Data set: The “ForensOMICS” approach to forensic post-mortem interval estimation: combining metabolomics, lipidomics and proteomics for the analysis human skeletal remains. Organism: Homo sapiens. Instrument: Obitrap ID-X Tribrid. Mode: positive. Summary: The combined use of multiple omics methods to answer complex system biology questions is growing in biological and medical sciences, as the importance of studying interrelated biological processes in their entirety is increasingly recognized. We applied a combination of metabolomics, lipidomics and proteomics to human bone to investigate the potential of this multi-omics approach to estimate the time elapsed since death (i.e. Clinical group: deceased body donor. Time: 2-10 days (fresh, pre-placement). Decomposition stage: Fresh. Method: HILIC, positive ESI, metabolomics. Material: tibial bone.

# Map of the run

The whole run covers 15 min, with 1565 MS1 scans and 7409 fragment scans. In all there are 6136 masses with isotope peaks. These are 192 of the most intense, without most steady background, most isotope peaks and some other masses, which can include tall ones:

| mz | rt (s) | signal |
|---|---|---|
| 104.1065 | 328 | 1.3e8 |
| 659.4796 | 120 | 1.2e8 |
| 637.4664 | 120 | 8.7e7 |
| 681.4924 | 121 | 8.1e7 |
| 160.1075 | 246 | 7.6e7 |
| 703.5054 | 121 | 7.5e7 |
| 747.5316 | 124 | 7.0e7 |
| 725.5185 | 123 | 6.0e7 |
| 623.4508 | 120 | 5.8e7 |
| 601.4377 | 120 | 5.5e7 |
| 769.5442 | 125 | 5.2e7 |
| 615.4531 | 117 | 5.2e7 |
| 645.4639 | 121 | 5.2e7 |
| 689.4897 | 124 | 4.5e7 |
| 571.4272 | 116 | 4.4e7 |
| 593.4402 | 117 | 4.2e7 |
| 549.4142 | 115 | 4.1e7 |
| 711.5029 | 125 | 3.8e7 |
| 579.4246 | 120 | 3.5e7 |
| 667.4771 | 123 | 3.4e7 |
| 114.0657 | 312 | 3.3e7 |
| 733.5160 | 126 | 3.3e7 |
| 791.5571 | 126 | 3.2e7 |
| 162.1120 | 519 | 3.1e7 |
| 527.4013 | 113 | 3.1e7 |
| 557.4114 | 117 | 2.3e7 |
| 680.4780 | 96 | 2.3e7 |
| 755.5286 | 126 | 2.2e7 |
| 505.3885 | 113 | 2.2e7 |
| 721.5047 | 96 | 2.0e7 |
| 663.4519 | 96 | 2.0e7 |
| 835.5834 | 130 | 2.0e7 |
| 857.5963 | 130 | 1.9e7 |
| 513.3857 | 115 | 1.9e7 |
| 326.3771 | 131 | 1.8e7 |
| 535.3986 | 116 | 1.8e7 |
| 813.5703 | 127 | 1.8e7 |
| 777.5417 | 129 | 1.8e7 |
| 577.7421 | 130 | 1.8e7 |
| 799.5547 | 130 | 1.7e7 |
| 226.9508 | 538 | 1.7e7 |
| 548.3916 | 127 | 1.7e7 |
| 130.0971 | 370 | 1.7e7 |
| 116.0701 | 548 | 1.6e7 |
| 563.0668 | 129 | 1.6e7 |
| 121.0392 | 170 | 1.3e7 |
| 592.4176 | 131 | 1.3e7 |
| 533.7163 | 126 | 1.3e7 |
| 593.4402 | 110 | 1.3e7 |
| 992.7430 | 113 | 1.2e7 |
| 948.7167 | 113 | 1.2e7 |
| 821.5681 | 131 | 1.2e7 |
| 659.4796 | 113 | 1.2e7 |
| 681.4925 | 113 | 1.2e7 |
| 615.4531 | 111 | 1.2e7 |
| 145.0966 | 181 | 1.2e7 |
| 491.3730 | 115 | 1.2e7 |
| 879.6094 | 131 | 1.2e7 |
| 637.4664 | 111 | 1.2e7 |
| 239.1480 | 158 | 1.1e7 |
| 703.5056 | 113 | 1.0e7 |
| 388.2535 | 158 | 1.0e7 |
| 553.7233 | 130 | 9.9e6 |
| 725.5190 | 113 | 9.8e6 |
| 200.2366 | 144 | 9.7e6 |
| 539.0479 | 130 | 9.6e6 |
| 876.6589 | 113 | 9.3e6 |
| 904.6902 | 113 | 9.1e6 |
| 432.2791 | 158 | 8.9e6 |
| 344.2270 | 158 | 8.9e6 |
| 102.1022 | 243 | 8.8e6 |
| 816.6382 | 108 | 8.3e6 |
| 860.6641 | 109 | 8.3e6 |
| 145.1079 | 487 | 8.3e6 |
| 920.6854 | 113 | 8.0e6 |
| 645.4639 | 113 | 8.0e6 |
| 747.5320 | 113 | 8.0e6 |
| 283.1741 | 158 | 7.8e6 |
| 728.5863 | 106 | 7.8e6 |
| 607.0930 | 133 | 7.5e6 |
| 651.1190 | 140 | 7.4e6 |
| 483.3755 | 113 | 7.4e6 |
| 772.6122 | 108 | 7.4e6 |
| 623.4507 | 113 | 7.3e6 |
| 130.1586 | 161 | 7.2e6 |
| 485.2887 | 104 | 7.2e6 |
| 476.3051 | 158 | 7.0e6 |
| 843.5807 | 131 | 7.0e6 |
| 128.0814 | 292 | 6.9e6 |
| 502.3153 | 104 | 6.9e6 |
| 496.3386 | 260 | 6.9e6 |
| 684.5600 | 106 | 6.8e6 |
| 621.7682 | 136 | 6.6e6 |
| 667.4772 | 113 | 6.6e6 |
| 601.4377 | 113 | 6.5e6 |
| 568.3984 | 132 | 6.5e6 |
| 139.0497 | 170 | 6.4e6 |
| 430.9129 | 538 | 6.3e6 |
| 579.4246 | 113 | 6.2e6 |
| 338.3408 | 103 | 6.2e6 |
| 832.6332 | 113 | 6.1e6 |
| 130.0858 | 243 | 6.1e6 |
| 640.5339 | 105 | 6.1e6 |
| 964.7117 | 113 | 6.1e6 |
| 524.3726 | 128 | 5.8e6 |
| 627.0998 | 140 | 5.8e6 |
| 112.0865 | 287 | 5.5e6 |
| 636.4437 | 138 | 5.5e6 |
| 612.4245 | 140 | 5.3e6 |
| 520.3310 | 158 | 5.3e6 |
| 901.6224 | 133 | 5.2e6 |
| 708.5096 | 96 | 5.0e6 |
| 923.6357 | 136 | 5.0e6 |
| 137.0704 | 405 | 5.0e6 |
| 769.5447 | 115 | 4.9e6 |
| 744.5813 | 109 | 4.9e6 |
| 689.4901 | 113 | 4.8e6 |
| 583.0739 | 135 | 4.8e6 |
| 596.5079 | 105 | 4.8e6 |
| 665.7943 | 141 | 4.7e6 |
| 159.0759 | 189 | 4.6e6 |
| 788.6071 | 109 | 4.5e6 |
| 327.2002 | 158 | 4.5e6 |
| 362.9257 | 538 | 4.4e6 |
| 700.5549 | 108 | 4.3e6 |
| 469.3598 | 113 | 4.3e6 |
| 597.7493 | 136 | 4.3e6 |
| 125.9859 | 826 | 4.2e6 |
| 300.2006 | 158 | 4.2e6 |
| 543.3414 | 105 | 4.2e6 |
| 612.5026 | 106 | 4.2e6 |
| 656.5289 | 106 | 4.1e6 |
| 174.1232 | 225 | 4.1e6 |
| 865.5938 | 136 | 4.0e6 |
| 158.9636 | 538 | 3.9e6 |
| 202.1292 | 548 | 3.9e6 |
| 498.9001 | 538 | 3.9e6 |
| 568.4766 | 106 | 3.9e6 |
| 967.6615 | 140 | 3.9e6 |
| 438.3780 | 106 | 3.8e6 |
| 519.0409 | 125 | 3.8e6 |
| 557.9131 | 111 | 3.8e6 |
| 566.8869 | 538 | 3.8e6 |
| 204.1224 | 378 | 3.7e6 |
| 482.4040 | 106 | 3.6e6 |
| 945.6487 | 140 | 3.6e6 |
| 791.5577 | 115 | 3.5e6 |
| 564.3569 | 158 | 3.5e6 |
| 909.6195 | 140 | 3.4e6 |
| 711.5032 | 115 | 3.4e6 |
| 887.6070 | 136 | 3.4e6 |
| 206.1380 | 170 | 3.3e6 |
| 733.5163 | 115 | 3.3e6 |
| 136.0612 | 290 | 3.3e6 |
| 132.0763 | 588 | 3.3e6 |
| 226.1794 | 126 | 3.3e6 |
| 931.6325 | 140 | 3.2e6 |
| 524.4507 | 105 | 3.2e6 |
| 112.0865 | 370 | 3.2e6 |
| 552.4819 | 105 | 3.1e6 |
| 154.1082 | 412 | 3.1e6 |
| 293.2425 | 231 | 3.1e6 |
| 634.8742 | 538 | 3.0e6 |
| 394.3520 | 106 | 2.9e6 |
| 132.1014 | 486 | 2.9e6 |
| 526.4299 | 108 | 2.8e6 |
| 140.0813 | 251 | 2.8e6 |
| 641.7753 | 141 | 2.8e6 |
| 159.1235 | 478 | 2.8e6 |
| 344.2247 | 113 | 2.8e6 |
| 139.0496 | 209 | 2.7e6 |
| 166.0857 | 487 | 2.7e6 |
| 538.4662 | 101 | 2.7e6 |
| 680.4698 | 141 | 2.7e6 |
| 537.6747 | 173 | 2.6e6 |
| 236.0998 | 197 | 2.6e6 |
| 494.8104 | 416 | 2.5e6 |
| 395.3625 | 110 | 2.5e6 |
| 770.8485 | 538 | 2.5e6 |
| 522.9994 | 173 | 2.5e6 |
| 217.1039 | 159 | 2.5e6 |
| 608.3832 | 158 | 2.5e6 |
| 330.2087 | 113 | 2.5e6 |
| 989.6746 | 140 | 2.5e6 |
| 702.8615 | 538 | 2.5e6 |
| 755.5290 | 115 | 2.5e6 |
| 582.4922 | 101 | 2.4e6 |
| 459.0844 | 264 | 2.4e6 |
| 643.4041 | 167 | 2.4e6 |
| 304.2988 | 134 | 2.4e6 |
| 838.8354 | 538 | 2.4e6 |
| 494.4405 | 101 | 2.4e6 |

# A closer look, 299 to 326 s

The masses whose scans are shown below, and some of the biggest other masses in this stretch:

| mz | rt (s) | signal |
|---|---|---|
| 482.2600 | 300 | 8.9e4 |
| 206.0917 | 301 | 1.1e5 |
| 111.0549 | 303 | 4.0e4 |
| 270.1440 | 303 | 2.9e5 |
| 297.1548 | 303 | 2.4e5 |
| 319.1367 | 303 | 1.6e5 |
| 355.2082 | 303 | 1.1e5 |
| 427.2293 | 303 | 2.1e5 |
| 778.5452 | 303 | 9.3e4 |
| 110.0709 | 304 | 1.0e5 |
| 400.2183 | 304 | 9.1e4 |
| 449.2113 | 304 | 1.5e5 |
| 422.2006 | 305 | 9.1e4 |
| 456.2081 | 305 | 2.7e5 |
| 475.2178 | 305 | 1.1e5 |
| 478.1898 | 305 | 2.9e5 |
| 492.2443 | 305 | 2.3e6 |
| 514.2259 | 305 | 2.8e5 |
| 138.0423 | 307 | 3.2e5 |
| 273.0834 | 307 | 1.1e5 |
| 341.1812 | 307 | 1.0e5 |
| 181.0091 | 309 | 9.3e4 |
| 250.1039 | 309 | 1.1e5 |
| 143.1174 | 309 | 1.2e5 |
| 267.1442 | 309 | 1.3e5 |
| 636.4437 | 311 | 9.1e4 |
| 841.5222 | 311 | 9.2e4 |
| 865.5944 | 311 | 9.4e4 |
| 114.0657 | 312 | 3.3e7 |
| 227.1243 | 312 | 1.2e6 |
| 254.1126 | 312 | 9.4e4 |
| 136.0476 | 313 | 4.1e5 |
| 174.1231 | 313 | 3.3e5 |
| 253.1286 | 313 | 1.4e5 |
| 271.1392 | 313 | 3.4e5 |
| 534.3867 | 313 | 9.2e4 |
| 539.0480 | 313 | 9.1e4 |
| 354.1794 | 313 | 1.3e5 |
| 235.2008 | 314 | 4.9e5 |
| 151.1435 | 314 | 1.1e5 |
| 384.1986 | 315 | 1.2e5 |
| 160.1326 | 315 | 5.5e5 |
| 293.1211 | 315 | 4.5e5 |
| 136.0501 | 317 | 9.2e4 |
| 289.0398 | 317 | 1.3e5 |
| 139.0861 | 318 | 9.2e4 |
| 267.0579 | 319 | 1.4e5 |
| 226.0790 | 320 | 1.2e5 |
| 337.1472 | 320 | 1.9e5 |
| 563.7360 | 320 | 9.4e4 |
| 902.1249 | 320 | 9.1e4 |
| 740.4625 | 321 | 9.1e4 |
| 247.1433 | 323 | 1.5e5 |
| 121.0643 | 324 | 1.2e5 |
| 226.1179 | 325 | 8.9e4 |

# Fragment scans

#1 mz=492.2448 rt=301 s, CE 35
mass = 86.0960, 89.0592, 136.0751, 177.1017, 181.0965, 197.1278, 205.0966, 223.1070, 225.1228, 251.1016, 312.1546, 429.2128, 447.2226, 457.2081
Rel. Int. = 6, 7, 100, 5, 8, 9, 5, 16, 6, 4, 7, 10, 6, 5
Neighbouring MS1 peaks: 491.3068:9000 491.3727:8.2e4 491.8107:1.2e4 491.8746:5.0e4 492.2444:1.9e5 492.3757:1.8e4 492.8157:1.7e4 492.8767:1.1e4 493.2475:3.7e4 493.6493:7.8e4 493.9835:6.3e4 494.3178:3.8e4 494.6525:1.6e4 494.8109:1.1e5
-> Ion C23H34N5O7+, likely [M+H]+ of C23H33N5O7; structure open. Confidence 0.89. Class: Polypeptides.
Annotated peaks: 86.0960 C5H12N+; 89.0592 C4H9O2+; 136.0751 C8H10NO+; 177.1017 C10H13N2O+; 181.0965 C9H13N2O2+; 197.1278 C10H17N2O2+; 205.0966 C11H13N2O2+; 223.1070 C11H15N2O3+; 225.1228 C11H17N2O3+; 251.1016 C12H15N2O4+; 312.1546 C14H22N3O5+; 429.2128 C22H29N4O5+ loss of CH5NO2; 447.2226 C22H31N4O6+ loss of CH3NO
Candidates for C23H33N5O7 [M+H]+, with the chance of each: 14% CC(C)CC(NC(=O)C1CCC(=O)N1)C(=O)NC(CO)C(=O)NC(Cc1ccc(O)cc1)C(N)=O (in silico); 86% none of these

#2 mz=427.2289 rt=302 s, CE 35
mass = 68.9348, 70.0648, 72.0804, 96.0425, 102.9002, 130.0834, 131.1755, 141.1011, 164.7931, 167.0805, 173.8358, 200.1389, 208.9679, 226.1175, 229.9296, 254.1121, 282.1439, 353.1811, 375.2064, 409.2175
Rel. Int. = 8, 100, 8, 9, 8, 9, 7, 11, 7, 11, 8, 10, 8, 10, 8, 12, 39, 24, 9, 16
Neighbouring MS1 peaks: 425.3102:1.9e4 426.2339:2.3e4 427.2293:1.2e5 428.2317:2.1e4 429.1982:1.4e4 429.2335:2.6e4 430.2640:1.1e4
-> Ion C18H31N6O6+, likely [M+H]+ of C18H30N6O6; structure open. Confidence 0.72.
Annotated peaks: 70.0648 C4H8N+; 72.0804 C4H10N+; 141.1011 C7H13N2O+; 167.0805 C8H11N2O2+; 200.1389 C9H18N3O2+; 226.1175 C10H16N3O3+; 254.1121 C11H16N3O4+; 282.1439 C13H20N3O4+; 353.1811 C16H25N4O5+ loss of C2H6N2O; 409.2175 C18H29N6O5+ loss of H2O
Candidates for C18H30N6O6 [M+H]+, with the chance of each: 13% CC(NC(=O)C1CCCN1C(=O)C1CCCN1C(=O)C(N)CO)C(=O)NCC(N)=O (in silico); 87% none of these

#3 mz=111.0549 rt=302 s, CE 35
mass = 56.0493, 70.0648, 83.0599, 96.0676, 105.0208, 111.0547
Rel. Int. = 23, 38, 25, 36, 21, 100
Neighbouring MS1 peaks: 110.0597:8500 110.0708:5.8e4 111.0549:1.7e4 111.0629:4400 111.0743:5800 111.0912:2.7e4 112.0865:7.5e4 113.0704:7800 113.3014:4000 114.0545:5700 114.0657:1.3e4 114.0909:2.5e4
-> Ion C5H7N2O+, likely [M+H]+ of C5H6N2O; structure open. The spectrum may be mixed.

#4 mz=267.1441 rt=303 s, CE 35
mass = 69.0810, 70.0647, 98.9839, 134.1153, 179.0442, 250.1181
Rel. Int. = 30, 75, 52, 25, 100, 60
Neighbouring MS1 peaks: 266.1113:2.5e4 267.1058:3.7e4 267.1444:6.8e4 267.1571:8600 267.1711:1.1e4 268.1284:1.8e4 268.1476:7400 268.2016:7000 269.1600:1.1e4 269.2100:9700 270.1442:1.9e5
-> Best ion formula, uncertain: C12H19N4O3+. A better scan would help confirm this. Confidence 0.72.
Annotated peaks: 70.0647 C4H8N+; 179.0442 C8H7N2O3+ loss of C4H12N2; 250.1181 C12H16N3O3+ loss of NH3

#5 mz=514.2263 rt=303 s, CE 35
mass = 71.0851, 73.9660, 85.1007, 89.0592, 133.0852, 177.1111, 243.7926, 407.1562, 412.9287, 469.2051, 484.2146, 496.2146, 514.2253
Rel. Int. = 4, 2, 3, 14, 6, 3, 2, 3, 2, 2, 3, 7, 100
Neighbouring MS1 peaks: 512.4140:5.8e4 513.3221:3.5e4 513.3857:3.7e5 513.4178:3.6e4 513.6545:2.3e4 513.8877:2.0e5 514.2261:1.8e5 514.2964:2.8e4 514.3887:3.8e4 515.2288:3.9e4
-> Comes out with scan 1, and the two masses fit one molecule, C23H33N5O7, as [M+H]+ there and [M+Na]+ here. So this ion is probably C23H33N5NaO7+.
Annotated peaks: 71.0851 C5H11+; 85.1007 C6H13+; 89.0592 C4H9O2+; 133.0852 C6H13O3+; 407.1562 C21H24N2NaO5+; 469.2051 C22H30N4NaO6+ loss of CH3NO; 484.2146 C22H31N5NaO6+ loss of CH2O; 496.2146 C23H31N5NaO6+ loss of H2O; 514.2253 C23H33N5NaO7+ (precursor)

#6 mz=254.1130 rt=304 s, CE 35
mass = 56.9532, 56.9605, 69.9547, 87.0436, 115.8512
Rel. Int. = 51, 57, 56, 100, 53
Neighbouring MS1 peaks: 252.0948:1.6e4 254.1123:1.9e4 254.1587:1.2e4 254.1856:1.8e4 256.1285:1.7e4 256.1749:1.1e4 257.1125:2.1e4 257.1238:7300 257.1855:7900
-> Best ion formula, uncertain: C11H16N3O4+. The spectrum may be mixed.

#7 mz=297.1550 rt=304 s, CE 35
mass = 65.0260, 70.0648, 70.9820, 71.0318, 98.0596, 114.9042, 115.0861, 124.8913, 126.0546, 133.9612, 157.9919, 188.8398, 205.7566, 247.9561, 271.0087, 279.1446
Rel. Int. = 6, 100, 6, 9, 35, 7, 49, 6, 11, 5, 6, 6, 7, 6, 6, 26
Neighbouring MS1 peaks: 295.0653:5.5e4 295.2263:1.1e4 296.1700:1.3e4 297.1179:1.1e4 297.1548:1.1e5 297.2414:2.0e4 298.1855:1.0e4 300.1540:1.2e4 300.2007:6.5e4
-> Ion C13H21N4O4+, likely [M+H]+ of C13H20N4O4; structure open. Confidence 0.95.
Annotated peaks: 70.0648 C4H8N+; 98.0596 C5H8NO+; 115.0861 C5H11N2O+; 126.0546 C6H8NO2+; 279.1446 C13H19N4O3+ loss of H2O
Candidates for C13H20N4O4 [M+H]+, with the chance of each: 13% NC(=O)C1CCCN1C(=O)CNC(=O)C1CCCN1C=O (in silico); 4% CC(NC(=O)C1CCC(=O)N1)C(=O)N1CCCC1C(N)=O; 83% none of these

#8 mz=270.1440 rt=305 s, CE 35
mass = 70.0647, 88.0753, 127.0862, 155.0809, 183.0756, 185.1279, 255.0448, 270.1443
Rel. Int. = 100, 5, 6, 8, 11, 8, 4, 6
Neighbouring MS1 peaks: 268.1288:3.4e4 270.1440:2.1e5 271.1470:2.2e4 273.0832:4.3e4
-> Ion C12H20N3O4+, likely [M+H]+ of C12H19N3O4; structure open. Confidence 0.99. Class: Carboxylic acids and derivatives.
Annotated peaks: 70.0647 C4H8N+; 88.0753 C4H10NO+; 127.0862 C6H11N2O+; 155.0809 C7H11N2O2+; 183.0756 C8H11N2O3+ loss of C4H9NO; 185.1279 C9H17N2O2+ loss of C3H3NO2; 270.1443 C12H20N3O4+ (precursor)

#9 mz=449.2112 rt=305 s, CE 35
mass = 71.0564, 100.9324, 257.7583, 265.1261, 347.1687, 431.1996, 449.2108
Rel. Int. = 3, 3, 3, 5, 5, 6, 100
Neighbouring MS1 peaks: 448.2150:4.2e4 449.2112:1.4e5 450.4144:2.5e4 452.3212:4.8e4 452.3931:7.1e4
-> Best ion formula, uncertain: C18H30N6NaO6+. This ion alone may not settle the call. Confidence 0.73.
Annotated peaks: 265.1261 C10H18N4NaO3+; 431.1996 C18H28N6NaO5+ loss of H2O; 449.2108 C18H30N6NaO6+ (precursor)

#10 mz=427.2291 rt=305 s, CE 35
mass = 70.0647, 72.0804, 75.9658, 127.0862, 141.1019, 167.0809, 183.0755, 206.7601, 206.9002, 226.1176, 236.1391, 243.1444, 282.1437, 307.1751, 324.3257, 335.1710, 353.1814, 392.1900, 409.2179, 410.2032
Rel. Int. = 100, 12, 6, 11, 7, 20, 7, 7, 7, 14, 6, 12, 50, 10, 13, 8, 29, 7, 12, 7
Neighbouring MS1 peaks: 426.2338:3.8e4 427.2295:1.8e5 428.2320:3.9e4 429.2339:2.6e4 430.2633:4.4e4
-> Ion C18H31N6O6+, likely [M+H]+ of C18H30N6O6; structure open. Confidence 0.73.
Annotated peaks: 70.0647 C4H8N+; 72.0804 C4H10N+; 127.0862 C6H11N2O+; 141.1019 C7H13N2O+; 167.0809 C8H11N2O2+; 183.0755 C8H11N2O3+; 226.1176 C10H16N3O3+; 243.1444 C10H19N4O3+; 282.1437 C13H20N3O4+; 307.1751 C15H23N4O3+; 335.1710 C16H23N4O4+ loss of C2H8N2O2; 392.1900 C18H26N5O5+ loss of H2O + NH3; 409.2179 C18H29N6O5+ loss of H2O
Candidates for C18H30N6O6 [M+H]+, with the chance of each: 6% CC(NC(=O)C1CCCN1C(=O)C1CCCN1C(=O)C(N)CO)C(=O)NCC(N)=O (in silico); 5% CC(=O)NC(C)C(=O)NC(C)C(=O)N1CCCC1C(=O)NC(C)C(=O)NCC(N)=O (in silico); 89% none of these

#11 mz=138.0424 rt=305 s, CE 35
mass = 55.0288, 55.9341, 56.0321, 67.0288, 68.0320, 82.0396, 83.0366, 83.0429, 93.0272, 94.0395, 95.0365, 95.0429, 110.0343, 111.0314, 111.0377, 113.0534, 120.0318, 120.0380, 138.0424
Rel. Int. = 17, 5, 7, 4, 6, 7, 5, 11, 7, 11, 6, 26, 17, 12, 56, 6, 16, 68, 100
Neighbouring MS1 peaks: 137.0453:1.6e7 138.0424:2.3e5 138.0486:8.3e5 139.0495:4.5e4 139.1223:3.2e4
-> Formula: undetermined. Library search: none. The spectrum may be mixed.

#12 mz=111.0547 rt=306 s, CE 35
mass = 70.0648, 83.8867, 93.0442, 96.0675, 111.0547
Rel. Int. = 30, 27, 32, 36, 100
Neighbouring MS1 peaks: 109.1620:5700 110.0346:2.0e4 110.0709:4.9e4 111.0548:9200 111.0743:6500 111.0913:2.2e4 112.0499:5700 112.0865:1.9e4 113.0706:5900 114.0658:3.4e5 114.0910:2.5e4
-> Best ion formula, uncertain: C5H7N2O+. The spectrum may be mixed.

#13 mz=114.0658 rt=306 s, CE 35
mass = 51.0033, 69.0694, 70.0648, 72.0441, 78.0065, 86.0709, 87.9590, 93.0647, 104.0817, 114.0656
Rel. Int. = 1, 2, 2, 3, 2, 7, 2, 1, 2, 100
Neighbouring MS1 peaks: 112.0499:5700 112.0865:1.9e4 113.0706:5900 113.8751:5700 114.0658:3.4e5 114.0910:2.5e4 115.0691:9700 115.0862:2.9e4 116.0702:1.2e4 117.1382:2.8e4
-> Ion formula C4H8N3O+; adduct and structure open.

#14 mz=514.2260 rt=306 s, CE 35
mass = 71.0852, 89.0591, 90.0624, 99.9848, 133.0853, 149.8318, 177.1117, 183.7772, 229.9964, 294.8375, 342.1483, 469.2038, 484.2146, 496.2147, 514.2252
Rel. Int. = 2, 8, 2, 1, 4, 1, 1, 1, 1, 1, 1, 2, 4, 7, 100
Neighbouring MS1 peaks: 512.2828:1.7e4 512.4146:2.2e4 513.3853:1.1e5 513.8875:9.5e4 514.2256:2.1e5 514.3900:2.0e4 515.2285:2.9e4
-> Comes out with scan 1, and the two masses fit one molecule, C23H33N5O7, as [M+H]+ there and [M+Na]+ here. So this ion is probably C23H33N5NaO7+.
Annotated peaks: 71.0852 C5H11+; 89.0591 C4H9O2+; 133.0853 C6H13O3+; 469.2038 C22H30N4NaO6+ loss of CH3NO; 484.2146 C22H31N5NaO6+ loss of CH2O; 496.2147 C23H31N5NaO6+ loss of H2O; 514.2252 C23H33N5NaO7+ (precursor)

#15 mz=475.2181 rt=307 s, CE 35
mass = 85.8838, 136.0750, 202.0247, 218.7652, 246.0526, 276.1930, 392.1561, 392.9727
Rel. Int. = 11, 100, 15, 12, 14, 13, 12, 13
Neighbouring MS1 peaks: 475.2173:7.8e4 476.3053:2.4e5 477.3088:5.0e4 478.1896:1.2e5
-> Best ion formula, uncertain: C23H31N4O7+. A better scan would help confirm this. Confidence 0.77.
Annotated peaks: 136.0750 C8H10NO+; 276.1930 C15H24N4O+•; 392.1561 C19H24N2O7+•

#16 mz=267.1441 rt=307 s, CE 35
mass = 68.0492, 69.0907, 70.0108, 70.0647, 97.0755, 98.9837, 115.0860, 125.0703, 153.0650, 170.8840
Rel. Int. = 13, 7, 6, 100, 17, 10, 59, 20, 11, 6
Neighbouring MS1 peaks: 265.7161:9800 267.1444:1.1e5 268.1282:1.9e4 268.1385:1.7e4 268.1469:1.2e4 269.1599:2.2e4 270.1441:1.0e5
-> Ion C12H19N4O3+, likely [M+H]+ of C12H18N4O3; structure open. Confidence 0.89.
Annotated peaks: 68.0492 C4H6N+; 70.0647 C4H8N+; 97.0755 C5H9N2+; 115.0860 C5H11N2O+; 125.0703 C6H9N2O+; 153.0650 C7H9N2O2+

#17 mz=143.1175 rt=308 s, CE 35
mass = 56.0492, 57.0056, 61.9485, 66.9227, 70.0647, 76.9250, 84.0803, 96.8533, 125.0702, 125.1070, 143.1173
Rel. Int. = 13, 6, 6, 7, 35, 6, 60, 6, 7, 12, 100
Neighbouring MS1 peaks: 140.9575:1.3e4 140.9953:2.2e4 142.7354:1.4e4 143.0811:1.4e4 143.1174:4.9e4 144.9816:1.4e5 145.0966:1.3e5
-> Ion formula C7H15N2O+; adduct and structure open. Confidence 0.99.
Annotated peaks: 56.0492 C3H6N+ loss of C4H9NO; 70.0647 C4H8N+ loss of C3H7NO; 84.0803 C5H10N+ loss of C2H5NO; 125.1070 C7H13N2+ loss of H2O; 143.1173 C7H15N2O+ (precursor)

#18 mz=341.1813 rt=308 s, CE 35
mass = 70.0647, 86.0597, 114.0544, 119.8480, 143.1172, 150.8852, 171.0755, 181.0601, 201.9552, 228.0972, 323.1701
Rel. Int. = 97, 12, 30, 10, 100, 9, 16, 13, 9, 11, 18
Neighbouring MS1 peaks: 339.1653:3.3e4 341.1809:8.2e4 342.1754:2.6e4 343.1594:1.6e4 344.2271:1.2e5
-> Best ion formula, uncertain: C15H25N4O5+. Confidence 0.68.
Annotated peaks: 70.0647 C4H8N+; 86.0597 C4H8NO+; 114.0544 C5H8NO2+; 143.1172 C7H15N2O+; 171.0755 C7H11N2O3+; 181.0601 C8H9N2O3+; 228.0972 C9H14N3O4+; 323.1701 C15H23N4O4+ loss of H2O

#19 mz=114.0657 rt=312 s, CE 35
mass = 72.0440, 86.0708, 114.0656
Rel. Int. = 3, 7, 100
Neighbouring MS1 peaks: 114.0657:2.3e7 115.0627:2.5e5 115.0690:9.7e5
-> Ion formula C4H8N3O+; adduct and structure open. Possibly formed in the source. Confidence 1.00.
Annotated peaks: 72.0440 C3H6NO+ loss of CH2N2; 86.0708 C3H8N3+ loss of CO; 114.0656 C4H8N3O+ (precursor)

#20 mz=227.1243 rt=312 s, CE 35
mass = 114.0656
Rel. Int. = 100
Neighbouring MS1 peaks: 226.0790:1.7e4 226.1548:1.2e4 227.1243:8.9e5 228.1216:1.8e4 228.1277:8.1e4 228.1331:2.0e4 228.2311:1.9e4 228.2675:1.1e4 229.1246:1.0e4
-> Elutes with scan 13, and the two masses fit one molecule, C4H7N3O, as [M+H]+ there and [2M+H]+ here. The ion is then C8H15N6O2+.
Annotated peaks: 114.0656 C4H8N3O+

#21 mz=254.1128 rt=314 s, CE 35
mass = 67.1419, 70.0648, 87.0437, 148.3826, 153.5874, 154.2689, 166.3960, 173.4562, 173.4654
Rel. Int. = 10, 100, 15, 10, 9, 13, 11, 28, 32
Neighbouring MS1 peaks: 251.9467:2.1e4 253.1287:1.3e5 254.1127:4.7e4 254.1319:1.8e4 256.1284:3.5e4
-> Ion C11H16N3O4+, likely [M+H]+ of C11H15N3O4; structure open. Confidence 0.78.
Annotated peaks: 70.0648 C4H8N+; 87.0437 C4H7O2+

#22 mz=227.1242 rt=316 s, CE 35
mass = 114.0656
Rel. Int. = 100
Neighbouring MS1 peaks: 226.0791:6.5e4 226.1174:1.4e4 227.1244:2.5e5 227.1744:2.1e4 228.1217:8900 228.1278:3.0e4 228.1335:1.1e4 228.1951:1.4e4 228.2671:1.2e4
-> Comes out with scan 13, and together they fit one molecule, C4H7N3O, as [M+H]+ there and [2M+H]+ here. That would make the ion C8H15N6O2+.
Annotated peaks: 114.0656 C4H8N3O+

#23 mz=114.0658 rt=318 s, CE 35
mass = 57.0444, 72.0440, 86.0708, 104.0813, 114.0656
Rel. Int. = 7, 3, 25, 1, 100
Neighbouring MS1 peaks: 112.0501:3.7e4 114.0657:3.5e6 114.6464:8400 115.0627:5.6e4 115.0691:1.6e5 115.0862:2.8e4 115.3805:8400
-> Tentatively Creatinine, CN1CC(=O)NC1=N or a related isomer (C4H7N3O, [M+H]+). Confidence 0.51.
Annotated peaks: 57.0444 C2H5N2+ loss of C2H3NO; 72.0440 C3H6NO+ loss of CH2N2; 86.0708 C3H8N3+ loss of CO; 114.0656 C4H8N3O+ (precursor)
Candidates, with the chance of each: 26% Creatinine, CN1CC(=O)NC1=N as [M+H]+; 7% Creatine, CN(CC(=O)O)C(=N)N as [M+H-H2O]+; 67% none of these

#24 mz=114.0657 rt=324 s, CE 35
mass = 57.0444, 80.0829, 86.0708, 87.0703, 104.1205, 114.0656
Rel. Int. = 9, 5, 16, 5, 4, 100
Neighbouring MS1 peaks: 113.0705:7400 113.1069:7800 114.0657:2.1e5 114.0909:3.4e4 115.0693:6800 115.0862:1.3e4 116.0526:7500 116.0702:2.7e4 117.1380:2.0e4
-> Ion C4H8N3O+, likely [M+H]+ of C4H7N3O; structure open. Confidence 0.87.
Annotated peaks: 57.0444 C2H5N2+ loss of C2H3NO; 86.0708 C3H8N3+ loss of CO; 114.0656 C4H8N3O+ (precursor)
Candidates for C4H7N3O [M+H]+, with the chance of each: 30% Creatinine, CN1CC(=O)NC1=N; 70% none of these

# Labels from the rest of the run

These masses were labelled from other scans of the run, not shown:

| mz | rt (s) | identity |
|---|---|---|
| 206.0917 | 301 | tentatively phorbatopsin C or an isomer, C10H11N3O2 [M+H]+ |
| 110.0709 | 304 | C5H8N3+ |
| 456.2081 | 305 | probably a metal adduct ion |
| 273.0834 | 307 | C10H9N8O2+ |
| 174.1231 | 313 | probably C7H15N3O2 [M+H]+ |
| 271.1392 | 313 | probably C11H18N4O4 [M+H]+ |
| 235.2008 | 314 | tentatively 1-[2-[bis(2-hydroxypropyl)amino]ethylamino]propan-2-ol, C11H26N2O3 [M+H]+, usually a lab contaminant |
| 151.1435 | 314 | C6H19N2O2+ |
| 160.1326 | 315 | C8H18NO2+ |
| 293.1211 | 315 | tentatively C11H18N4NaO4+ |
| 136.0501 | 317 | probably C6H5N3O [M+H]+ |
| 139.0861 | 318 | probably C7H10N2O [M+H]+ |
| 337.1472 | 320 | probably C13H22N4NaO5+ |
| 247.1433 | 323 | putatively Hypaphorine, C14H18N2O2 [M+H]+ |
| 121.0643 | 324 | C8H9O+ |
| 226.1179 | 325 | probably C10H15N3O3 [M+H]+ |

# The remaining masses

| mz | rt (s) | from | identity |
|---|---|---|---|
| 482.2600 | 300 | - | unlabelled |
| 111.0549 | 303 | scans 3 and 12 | probably C5H6N2O [M+H]+ (the spectrum may be mixed) |
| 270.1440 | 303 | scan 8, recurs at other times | probably C12H19N3O4 [M+H]+ (perhaps background, or a peak's tail) |
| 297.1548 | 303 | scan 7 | probably C13H20N4O4 [M+H]+ |
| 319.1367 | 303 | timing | probably [M+Na]+ of the molecule that gives 297.1548 (C13H20N4O4) |
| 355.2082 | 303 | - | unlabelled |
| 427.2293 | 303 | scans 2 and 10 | probably C18H30N6O6 [M+H]+ |
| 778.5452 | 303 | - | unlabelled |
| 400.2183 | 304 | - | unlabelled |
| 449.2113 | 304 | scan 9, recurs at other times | tentatively C18H30N6NaO6+ (perhaps background, or a peak's tail) |
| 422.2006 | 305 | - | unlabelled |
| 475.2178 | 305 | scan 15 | tentatively C23H31N4O7+ |
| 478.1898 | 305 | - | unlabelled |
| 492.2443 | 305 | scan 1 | probably C23H33N5O7 [M+H]+ |
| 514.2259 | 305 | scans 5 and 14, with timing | probably [M+Na]+ of the molecule that gives 492.2443 (C23H33N5O7) |
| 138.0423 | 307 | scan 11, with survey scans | probably an isotope peak of 137.0453 |
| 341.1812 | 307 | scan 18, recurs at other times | tentatively C15H25N4O5+ (perhaps background, or a peak's tail) |
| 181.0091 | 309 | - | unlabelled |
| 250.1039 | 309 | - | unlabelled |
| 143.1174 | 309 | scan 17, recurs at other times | C7H15N2O+ (perhaps background, or a peak's tail) |
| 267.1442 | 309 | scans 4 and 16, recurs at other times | probably C12H18N4O3 [M+H]+ (perhaps background, or a peak's tail) |
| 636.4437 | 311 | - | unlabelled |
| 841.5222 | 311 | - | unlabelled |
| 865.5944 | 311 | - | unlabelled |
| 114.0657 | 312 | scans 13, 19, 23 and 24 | tentatively Creatinine or an isomer, C4H7N3O [M+H]+ |
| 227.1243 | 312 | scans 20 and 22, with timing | probably [2M+H]+ of the molecule that gives 114.0657 (tentatively Creatinine or an isomer) |
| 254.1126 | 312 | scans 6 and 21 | probably C11H15N3O4 [M+H]+ |
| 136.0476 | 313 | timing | probably [M+Na]+ of the molecule that gives 114.0657 (tentatively Creatinine or an isomer) |
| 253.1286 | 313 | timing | probably [M+H-H2O]+ of the molecule that gives 271.1392 (C11H18N4O4) |
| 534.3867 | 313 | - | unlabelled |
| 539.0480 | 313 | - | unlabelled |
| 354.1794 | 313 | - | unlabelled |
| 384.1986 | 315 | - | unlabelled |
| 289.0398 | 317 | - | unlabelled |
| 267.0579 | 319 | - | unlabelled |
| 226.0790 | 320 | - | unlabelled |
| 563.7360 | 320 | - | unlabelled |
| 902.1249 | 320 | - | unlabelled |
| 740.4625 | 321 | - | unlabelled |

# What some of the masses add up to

- At 303 s, 2 masses probably come from one molecule, C13H20N4O4: 297.1548 [M+H]+ and 319.1367 [M+Na]+.
- At 305 s, 2 masses probably come from one molecule, C23H33N5O7: 492.2443 [M+H]+ and 514.2259 [M+Na]+.
- At 312 s, 3 masses probably come from one molecule, tentatively Creatinine or an isomer (C4H7N3O): 114.0657 [M+H]+, 136.0476 [M+Na]+ and 227.1243 [2M+H]+.
- At 313 s, 2 masses probably come from one molecule, C11H18N4O4: 271.1392 [M+H]+ and 253.1286 [M+H-H2O]+.